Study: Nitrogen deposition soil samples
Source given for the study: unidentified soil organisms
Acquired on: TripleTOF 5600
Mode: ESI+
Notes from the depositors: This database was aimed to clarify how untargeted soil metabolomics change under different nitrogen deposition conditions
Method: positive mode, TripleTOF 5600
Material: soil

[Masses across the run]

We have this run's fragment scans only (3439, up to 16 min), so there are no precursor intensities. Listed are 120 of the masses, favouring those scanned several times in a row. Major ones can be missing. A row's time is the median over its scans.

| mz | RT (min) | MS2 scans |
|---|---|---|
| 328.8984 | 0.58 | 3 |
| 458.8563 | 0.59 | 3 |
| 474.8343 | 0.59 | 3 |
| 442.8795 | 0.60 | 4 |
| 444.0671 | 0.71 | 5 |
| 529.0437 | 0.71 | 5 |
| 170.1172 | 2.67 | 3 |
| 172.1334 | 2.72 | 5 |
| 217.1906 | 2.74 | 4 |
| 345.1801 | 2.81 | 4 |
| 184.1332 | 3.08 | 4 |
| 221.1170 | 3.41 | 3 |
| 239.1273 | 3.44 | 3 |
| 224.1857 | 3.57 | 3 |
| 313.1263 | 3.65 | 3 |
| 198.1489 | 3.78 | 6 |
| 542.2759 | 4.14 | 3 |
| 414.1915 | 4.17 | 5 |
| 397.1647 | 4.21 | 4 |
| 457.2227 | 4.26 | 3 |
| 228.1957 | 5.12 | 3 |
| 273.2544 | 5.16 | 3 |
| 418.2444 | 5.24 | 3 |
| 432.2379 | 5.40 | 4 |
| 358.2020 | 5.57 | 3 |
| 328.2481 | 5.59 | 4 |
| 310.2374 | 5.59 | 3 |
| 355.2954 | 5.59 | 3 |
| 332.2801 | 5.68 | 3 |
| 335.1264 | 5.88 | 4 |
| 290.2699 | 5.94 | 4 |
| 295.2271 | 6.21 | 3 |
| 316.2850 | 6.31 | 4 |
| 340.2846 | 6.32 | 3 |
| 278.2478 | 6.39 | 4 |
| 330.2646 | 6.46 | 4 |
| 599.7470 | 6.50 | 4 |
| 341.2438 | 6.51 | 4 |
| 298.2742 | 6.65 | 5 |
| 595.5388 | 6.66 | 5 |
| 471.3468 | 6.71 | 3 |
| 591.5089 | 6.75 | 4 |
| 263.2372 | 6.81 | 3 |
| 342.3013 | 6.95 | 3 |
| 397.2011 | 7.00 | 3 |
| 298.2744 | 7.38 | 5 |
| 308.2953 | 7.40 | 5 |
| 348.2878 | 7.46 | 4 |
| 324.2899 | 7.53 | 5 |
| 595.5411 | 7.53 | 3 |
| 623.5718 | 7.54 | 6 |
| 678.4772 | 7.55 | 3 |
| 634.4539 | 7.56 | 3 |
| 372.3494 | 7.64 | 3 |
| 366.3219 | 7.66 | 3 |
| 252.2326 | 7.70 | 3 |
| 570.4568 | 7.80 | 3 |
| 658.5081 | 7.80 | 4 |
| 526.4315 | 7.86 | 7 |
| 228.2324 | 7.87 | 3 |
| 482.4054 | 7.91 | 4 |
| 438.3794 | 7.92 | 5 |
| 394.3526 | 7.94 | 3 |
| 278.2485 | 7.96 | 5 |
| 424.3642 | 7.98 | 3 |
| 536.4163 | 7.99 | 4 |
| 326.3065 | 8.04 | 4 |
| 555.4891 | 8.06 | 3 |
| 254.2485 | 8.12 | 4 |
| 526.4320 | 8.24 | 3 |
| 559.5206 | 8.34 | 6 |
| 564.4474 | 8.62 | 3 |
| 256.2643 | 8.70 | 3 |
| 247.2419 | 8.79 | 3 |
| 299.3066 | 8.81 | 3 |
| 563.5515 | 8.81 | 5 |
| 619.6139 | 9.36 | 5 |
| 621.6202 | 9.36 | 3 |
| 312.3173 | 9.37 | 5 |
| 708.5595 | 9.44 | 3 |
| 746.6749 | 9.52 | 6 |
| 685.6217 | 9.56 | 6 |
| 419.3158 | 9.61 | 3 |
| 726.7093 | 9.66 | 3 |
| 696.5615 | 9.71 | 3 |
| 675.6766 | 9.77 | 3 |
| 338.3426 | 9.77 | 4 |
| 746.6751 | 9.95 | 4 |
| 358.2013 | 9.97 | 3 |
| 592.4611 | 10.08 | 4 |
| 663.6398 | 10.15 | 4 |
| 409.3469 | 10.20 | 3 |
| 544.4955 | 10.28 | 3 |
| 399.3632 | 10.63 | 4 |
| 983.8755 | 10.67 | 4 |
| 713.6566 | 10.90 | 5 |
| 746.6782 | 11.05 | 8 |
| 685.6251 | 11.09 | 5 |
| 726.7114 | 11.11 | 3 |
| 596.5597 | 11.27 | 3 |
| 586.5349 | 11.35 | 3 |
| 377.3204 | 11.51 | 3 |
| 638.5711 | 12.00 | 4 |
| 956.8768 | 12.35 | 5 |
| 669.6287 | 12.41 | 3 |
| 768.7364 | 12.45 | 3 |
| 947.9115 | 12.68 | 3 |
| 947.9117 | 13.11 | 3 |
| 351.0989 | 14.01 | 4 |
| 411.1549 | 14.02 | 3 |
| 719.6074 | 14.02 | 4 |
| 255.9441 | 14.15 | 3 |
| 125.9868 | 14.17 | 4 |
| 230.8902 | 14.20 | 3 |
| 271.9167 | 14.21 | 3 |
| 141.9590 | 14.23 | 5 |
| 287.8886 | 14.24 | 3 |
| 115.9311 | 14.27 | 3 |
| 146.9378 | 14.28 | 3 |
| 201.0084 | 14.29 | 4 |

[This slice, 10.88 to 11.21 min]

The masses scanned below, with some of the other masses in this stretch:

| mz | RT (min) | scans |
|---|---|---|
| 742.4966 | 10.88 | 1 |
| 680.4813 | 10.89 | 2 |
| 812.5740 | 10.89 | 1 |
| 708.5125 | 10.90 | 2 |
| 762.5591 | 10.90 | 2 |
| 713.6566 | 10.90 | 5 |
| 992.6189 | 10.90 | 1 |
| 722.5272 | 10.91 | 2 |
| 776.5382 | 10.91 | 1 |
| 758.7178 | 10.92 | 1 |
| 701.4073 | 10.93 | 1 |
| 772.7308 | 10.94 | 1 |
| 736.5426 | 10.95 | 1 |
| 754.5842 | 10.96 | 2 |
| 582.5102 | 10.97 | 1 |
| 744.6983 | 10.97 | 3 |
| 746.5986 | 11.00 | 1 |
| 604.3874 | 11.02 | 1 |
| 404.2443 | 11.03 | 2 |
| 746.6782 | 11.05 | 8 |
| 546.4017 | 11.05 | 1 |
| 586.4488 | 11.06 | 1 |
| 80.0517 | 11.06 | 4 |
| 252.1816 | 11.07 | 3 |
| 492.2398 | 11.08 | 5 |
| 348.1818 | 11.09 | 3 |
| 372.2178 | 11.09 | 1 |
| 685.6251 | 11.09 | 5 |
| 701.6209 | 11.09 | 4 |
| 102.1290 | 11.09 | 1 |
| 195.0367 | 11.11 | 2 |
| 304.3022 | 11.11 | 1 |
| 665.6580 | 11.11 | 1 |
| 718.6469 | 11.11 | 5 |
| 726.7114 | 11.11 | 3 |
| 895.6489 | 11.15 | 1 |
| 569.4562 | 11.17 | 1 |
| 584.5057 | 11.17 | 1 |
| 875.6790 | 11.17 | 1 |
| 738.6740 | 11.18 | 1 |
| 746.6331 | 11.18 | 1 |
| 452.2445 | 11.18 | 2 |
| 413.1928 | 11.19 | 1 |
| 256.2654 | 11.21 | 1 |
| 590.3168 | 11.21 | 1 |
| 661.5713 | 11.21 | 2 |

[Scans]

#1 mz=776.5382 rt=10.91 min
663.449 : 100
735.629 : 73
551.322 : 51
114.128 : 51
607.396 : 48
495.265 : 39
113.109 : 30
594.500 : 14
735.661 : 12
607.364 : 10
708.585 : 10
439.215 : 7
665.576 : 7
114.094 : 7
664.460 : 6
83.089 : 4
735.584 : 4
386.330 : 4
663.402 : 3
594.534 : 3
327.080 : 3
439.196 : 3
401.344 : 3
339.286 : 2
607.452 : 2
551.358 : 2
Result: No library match. No formula scored well. Fragments with one fitting formula: 114.128 C7H16N+, 113.109 C6H13N2+.

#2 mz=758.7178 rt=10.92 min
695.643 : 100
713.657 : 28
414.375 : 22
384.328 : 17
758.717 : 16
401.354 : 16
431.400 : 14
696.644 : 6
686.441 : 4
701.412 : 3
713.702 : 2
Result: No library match. Formula candidates: C46H97NO4P+, score 0.22. Losses from the precursor: C2H7N to 713.657.

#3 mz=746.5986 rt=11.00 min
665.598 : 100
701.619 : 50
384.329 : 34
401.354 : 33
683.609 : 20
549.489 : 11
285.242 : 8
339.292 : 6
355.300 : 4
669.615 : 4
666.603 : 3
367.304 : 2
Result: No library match. Formula candidates: C42H86NO5P2+, score 0.14.

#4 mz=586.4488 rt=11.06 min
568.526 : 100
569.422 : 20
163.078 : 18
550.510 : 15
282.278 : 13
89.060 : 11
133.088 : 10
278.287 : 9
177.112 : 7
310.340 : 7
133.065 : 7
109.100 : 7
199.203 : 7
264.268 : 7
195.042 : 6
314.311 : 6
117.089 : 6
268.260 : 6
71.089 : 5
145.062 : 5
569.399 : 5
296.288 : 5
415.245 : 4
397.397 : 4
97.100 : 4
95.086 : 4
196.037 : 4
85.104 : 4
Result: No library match. No formula scored well. Losses from the precursor: NH3 to 569.422. Fragments with one fitting formula: 89.060 C4H9O2+.

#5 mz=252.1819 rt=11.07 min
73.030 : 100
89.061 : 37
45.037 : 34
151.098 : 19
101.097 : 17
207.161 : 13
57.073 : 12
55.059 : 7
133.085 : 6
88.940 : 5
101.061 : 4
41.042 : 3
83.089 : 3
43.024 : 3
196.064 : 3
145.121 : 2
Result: [M+NH4]+ of C11H22O5; best candidate, uncertain: 2-[2-(2-butoxyethoxy)ethoxy]ethyl formate, CCCCOCCOCCOCCOC=O. Estimated probability 0.53. Class: Carboxylic acids and derivatives.
Candidates for C11H22O5 [M+NH4]+, with the chance of each:
- 2-[2-(2-butoxyethoxy)ethoxy]ethyl formate, CCCCOCCOCCOCCOC=O, p=0.53
- other, p=0.47
Assigned peaks:
- 73.030 C3H5O2+
- 89.061 C4H9O2+ loss of C7H17NO3
- 101.097 C6H13O+ loss of C5H13NO4
- 133.085 C6H13O3+ loss of C5H13NO2
- 151.098 C6H15O4+ loss of C5H11NO
- 207.161 C10H23O4+ loss of CH3NO

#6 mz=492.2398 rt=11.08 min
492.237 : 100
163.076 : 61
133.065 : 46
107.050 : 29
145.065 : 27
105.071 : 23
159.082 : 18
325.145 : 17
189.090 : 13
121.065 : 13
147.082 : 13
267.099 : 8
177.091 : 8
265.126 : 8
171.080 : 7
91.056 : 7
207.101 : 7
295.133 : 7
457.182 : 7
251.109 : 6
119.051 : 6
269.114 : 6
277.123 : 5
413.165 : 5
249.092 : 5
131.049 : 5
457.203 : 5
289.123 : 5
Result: Ion C29H34NO6+, likely [M+NH4]+ of C29H30O6; structure open. Estimated probability 0.95.
Candidates for C29H30O6 [M+NH4]+, with the chance of each:
- c1ccc(OCC2CO2)c(Cc2cccc(Cc3ccccc3OCC3CO3)c2OCC2CO2)c1, p=0.09
- CC(c1ccc(OCC2CO2)cc1)(c1ccc(OCC2CO2)cc1)c1ccc(OCC2CO2)cc1, p=0.06
- c1cc(OCC2CO2)ccc1Cc1ccc(Cc2ccc(OCC3CO3)cc2)c(OCC2CO2)c1, p=0.04
- other, p=0.81
Assigned peaks:
- 91.056 C7H7+
- 105.071 C8H9+
- 107.050 C7H7O+
- 121.065 C8H9O+
- 131.049 C9H7O+
- 133.065 C9H9O+
- 145.065 C10H9O+
- 147.082 C10H11O+
- 159.082 C11H11O+
- 163.076 C10H11O2+
- 171.080 C12H11O+
- 177.091 C11H13O2+
- 189.090 C12H13O2+
- 207.101 C12H15O3+
- 249.092 C17H13O2+
- 251.109 C17H15O2+
- 277.123 C19H17O2+
- 289.123 C20H17O2+
- 295.133 C19H19O3+ loss of C10H15NO3
- 325.145 C20H21O4+ loss of C9H13NO2
- 457.203 C29H29O5+ loss of H2O + NH3
- 492.237 C29H34NO6+ precursor

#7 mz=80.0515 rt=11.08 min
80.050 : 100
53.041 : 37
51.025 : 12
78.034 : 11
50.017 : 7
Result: Composition C5H6N+; not identified further.

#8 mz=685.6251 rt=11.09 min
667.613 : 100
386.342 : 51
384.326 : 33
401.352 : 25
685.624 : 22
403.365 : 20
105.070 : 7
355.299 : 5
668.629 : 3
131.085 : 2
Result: Ion C44H81N2O3+, likely [M+H]+ of C44H80N2O3; structure open. Estimated probability 0.88. Class: Fatty Acyls.
Candidates for C44H80N2O3 [M+H]+, with the chance of each:
- CCCCCCCCCCCCCCCCCC(=O)NCc1cccc(CNC(=O)CCCCCCCCCCC(O)CCCCCC)c1, p=0.12
- CCCCCCCCCCCCCCCCCC(=O)NCc1cccc(CNC(=O)CCCCCCCCCCCCCCCCCO)c1 (in silico), p=0.03
- other, p=0.85
Assigned peaks:
- 105.070 C8H9+
- 384.326 C26H42NO+
- 386.342 C26H44NO+
- 401.352 C26H45N2O+
- 667.613 C44H79N2O2+ loss of H2O
- 685.624 C44H81N2O3+ precursor

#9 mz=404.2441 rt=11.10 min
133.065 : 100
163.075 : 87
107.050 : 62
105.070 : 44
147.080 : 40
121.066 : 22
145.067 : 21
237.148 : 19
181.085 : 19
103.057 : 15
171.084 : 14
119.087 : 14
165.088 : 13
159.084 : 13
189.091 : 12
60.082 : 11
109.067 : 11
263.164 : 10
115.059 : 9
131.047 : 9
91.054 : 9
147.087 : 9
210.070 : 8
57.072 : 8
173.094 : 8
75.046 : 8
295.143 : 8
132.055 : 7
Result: Ion C23H34NO5+, likely [M+H]+ of C23H33NO5; structure open. Estimated probability 0.87.
Assigned peaks:
- 60.082 C3H10N+
- 91.054 C7H7+
- 105.070 C8H9+
- 107.050 C7H7O+
- 119.087 C9H11+
- 121.066 C8H9O+
- 133.065 C9H9O+
- 145.067 C10H9O+
- 147.080 C10H11O+
- 163.075 C10H11O2+
- 181.085 C10H13O3+
- 189.091 C12H13O2+
- 237.148 C14H21O3+ loss of C9H13NO2
- 263.164 C16H23O3+ loss of C7H11NO2

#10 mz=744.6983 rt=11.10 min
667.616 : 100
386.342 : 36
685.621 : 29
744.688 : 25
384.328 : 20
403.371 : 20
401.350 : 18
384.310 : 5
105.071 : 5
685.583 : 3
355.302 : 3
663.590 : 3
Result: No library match. Formula candidates: C47H90N3O3+, score 0.45. Losses from the precursor: C3H9N to 685.621.

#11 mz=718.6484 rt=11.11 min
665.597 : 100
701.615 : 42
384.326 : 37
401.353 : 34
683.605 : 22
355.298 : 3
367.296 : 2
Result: Ion C44H84N3O4+, likely [M+NH4]+ of C44H80N2O4; structure open. Estimated probability 0.72.
Assigned peaks:
- 401.353 C26H45N2O+
- 665.597 C44H77N2O2+ loss of 2 H2O + NH3
- 683.605 C44H79N2O3+ loss of H2O + NH3
- 701.615 C44H81N2O4+ loss of NH3

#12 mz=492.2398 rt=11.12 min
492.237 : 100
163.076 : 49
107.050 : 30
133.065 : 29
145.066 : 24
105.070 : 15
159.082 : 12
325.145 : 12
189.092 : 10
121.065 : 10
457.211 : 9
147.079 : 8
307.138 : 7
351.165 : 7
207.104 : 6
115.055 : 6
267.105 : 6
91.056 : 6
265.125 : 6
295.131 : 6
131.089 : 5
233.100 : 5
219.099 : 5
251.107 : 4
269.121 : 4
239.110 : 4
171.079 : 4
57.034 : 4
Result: Ion C29H34NO6+, likely [M+NH4]+ of C29H30O6; structure open. Estimated probability 0.94.
Candidates for C29H30O6 [M+NH4]+, with the chance of each:
- c1ccc(OCC2CO2)c(Cc2cccc(Cc3ccccc3OCC3CO3)c2OCC2CO2)c1, p=0.09
- CC(c1ccc(OCC2CO2)cc1)(c1ccc(OCC2CO2)cc1)c1ccc(OCC2CO2)cc1, p=0.06
- c1cc(OCC2CO2)ccc1Cc1ccc(Cc2ccc(OCC3CO3)cc2)c(OCC2CO2)c1, p=0.04
- other, p=0.81
Assigned peaks:
- 57.034 C3H5O+
- 105.070 C8H9+
- 107.050 C7H7O+
- 115.055 C9H7+
- 121.065 C8H9O+
- 133.065 C9H9O+
- 145.066 C10H9O+
- 159.082 C11H11O+
- 163.076 C10H11O2+
- 171.079 C12H11O+
- 189.092 C12H13O2+
- 233.100 C10H17O6+
- 251.107 C17H15O2+
- 265.125 C18H17O2+
- 295.131 C19H19O3+ loss of C10H15NO3
- 325.145 C20H21O4+ loss of C9H13NO2
- 492.237 C29H34NO6+ precursor

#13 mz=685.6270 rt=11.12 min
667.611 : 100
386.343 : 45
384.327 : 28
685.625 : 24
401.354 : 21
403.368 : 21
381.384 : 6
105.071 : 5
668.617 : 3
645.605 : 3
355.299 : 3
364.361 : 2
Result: Ion C44H81N2O3+, likely [M+H]+ of C44H80N2O3; structure open. Estimated probability 0.88. Class: Fatty Acyls.
Candidates for C44H80N2O3 [M+H]+, with the chance of each:
- CCCCCCCCCCCCCCCCCC(=O)NCc1cccc(CNC(=O)CCCCCCCCCCC(O)CCCCCC)c1, p=0.12
- CCCCCCCCCCCCCCCCCC(=O)NCc1cccc(CNC(=O)CCCCCCCCCCCCCCCCCO)c1 (in silico), p=0.03
- other, p=0.85
Assigned peaks:
- 105.071 C8H9+
- 381.384 C24H49N2O+
- 384.327 C26H42NO+
- 386.343 C26H44NO+
- 401.354 C26H45N2O+
- 403.368 C26H47N2O+
- 667.611 C44H79N2O2+ loss of H2O
- 685.625 C44H81N2O3+ precursor

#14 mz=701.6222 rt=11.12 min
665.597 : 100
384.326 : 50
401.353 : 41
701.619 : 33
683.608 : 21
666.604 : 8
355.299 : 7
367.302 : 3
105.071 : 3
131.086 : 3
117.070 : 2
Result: [M+H]+ of C44H80N2O4; a weak lead is CCCCCCC(O)CCCCCCCCCCC(=O)NCc1cccc(CNC(=O)CCCCCCCCCCC(O)CCCCCC)c1 or something close to it. Estimated probability 0.55. Class: Fatty Acyls.
Assigned peaks:
- 384.326 C26H42NO+
- 401.353 C26H45N2O+
- 665.597 C44H77N2O2+ loss of 2 H2O
- 683.608 C44H79N2O3+ loss of H2O
- 701.619 C44H81N2O4+ precursor

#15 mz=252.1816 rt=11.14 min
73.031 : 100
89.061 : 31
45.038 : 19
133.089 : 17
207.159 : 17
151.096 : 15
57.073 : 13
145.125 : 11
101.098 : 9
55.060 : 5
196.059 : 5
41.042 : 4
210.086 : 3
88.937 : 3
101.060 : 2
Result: Composition C11H26NO5+; not identified further. This ion alone may not settle the call. Some main peaks are unassigned, so the spectrum may be mixed.

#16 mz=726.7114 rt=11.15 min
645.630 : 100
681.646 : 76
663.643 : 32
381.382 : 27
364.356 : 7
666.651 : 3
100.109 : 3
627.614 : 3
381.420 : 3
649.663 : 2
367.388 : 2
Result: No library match. Formula candidates: C49H92NO2+, score 0.75. Assuming C49H92NO2+: assigned product ions: 663.643 C47H83O+, 645.630 C47H81+, 364.356 C24H46NO+.

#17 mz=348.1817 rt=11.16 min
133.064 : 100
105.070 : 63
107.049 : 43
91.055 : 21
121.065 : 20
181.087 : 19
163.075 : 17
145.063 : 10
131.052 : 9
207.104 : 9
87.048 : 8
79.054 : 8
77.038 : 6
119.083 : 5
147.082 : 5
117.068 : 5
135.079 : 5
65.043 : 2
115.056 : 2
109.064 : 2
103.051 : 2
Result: Ion C19H26NO5+, likely [M+NH4]+ of C19H22O5; structure open. Estimated probability 0.75.
Candidates for C19H22O5 [M+NH4]+, with the chance of each:
- OCC(O)COc1ccc(Cc2ccc(OCC3CO3)cc2)cc1, p=0.18
- OCC(O)COc1ccccc1Cc1ccccc1OCC1CO1, p=0.06
- OCC(O)COc1ccccc1Cc1ccc(OCC2CO2)cc1, p=0.05
- other, p=0.71
Assigned peaks:
- 77.038 C6H5+
- 79.054 C6H7+
- 91.055 C7H7+
- 105.070 C8H9+
- 107.049 C7H7O+
- 121.065 C8H9O+
- 133.064 C9H9O+
- 135.079 C9H11O+
- 147.082 C10H11O+
- 163.075 C10H11O2+ loss of C9H15NO3
- 181.087 C10H13O3+ loss of C9H13NO2
- 207.104 C12H15O3+ loss of C7H11NO2

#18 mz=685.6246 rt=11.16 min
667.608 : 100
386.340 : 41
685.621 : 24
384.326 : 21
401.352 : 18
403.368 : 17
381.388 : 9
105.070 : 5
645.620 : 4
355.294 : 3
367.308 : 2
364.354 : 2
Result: Ion C44H81N2O3+, likely [M+H]+ of C44H80N2O3; structure open.

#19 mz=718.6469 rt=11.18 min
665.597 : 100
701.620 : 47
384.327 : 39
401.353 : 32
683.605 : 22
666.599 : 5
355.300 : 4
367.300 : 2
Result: Ion C44H84N3O4+, likely [M+NH4]+ of C44H80N2O4; structure open. Estimated probability 0.72.
Assigned peaks:
- 401.353 C26H45N2O+
- 665.597 C44H77N2O2+ loss of 2 H2O + NH3
- 683.605 C44H79N2O3+ loss of H2O + NH3
- 701.620 C44H81N2O4+ loss of NH3

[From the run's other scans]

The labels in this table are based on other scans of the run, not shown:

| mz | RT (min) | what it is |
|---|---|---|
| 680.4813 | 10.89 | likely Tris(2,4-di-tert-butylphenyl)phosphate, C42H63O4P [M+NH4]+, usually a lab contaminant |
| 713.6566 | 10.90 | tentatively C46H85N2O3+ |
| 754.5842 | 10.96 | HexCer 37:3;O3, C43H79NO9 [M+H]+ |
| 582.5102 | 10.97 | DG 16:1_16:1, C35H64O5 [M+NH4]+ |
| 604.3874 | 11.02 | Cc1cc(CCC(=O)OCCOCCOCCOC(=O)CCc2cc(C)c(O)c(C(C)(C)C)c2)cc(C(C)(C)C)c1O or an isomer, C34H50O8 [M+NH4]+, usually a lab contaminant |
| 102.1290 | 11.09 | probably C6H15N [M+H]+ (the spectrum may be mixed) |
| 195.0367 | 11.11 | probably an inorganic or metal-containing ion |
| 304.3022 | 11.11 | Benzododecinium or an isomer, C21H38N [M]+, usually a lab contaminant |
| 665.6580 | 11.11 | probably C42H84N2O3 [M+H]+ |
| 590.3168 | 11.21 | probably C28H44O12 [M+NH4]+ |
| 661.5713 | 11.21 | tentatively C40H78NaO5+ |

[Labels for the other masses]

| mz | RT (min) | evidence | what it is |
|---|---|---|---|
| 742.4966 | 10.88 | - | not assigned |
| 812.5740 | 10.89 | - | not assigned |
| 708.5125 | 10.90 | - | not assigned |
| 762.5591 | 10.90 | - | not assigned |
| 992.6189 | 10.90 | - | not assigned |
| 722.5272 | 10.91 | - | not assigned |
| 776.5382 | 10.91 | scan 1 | not assigned |
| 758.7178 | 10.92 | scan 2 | not assigned |
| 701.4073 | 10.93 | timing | probably [M+K]+ of the molecule that gives 680.4813 (likely Tris(2,4-di-tert-butylphenyl)phosphate), usually a lab contaminant |
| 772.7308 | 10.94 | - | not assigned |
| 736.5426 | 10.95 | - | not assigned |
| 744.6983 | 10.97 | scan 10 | not assigned |
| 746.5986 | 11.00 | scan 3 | not assigned |
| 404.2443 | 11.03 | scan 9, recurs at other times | probably C23H33NO5 [M+H]+ (perhaps background, or a peak's tail) |
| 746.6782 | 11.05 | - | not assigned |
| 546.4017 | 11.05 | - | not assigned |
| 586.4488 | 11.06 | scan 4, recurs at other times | not assigned (perhaps background, or a peak's tail) |
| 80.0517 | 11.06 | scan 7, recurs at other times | probably C5H6N+ (perhaps background, or a peak's tail) |
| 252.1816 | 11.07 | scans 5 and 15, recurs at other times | tentatively 2-[2-(2-butoxyethoxy)ethoxy]ethyl formate, C11H22O5 [M+NH4]+, usually a lab contaminant (perhaps background, or a peak's tail) |
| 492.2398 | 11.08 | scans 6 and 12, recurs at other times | probably C29H30O6 [M+NH4]+ (perhaps background, or a peak's tail) |
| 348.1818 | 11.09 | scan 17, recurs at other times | probably C19H22O5 [M+NH4]+ (perhaps background, or a peak's tail) |
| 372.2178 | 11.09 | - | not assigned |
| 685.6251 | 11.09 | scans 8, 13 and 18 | probably C44H80N2O3 [M+H]+ |
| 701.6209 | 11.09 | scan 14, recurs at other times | tentatively CCCCCCC(O)CCCCCCCCCCC(=O)NCc1cccc(CNC(=O)CCCCCCCCCCC(O)CCCCCC)c1 or an isomer, C44H80N2O4 [M+H]+, usually a lab contaminant (perhaps background, or a peak's tail) |
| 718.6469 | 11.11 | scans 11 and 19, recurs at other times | probably C44H80N2O4 [M+NH4]+ (perhaps background, or a peak's tail) |
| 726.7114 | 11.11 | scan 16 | not assigned |
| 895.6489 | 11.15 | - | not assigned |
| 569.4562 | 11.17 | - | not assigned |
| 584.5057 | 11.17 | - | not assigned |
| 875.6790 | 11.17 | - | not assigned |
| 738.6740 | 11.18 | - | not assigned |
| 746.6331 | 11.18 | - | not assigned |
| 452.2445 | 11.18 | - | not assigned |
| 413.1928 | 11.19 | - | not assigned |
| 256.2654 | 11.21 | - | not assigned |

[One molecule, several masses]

- At 10.89 min, 2 masses probably come from one molecule, likely Tris(2,4-di-tert-butylphenyl)phosphate (C42H63O4P), usually a lab contaminant: 680.4813 [M+NH4]+ and 701.4073 [M+K]+.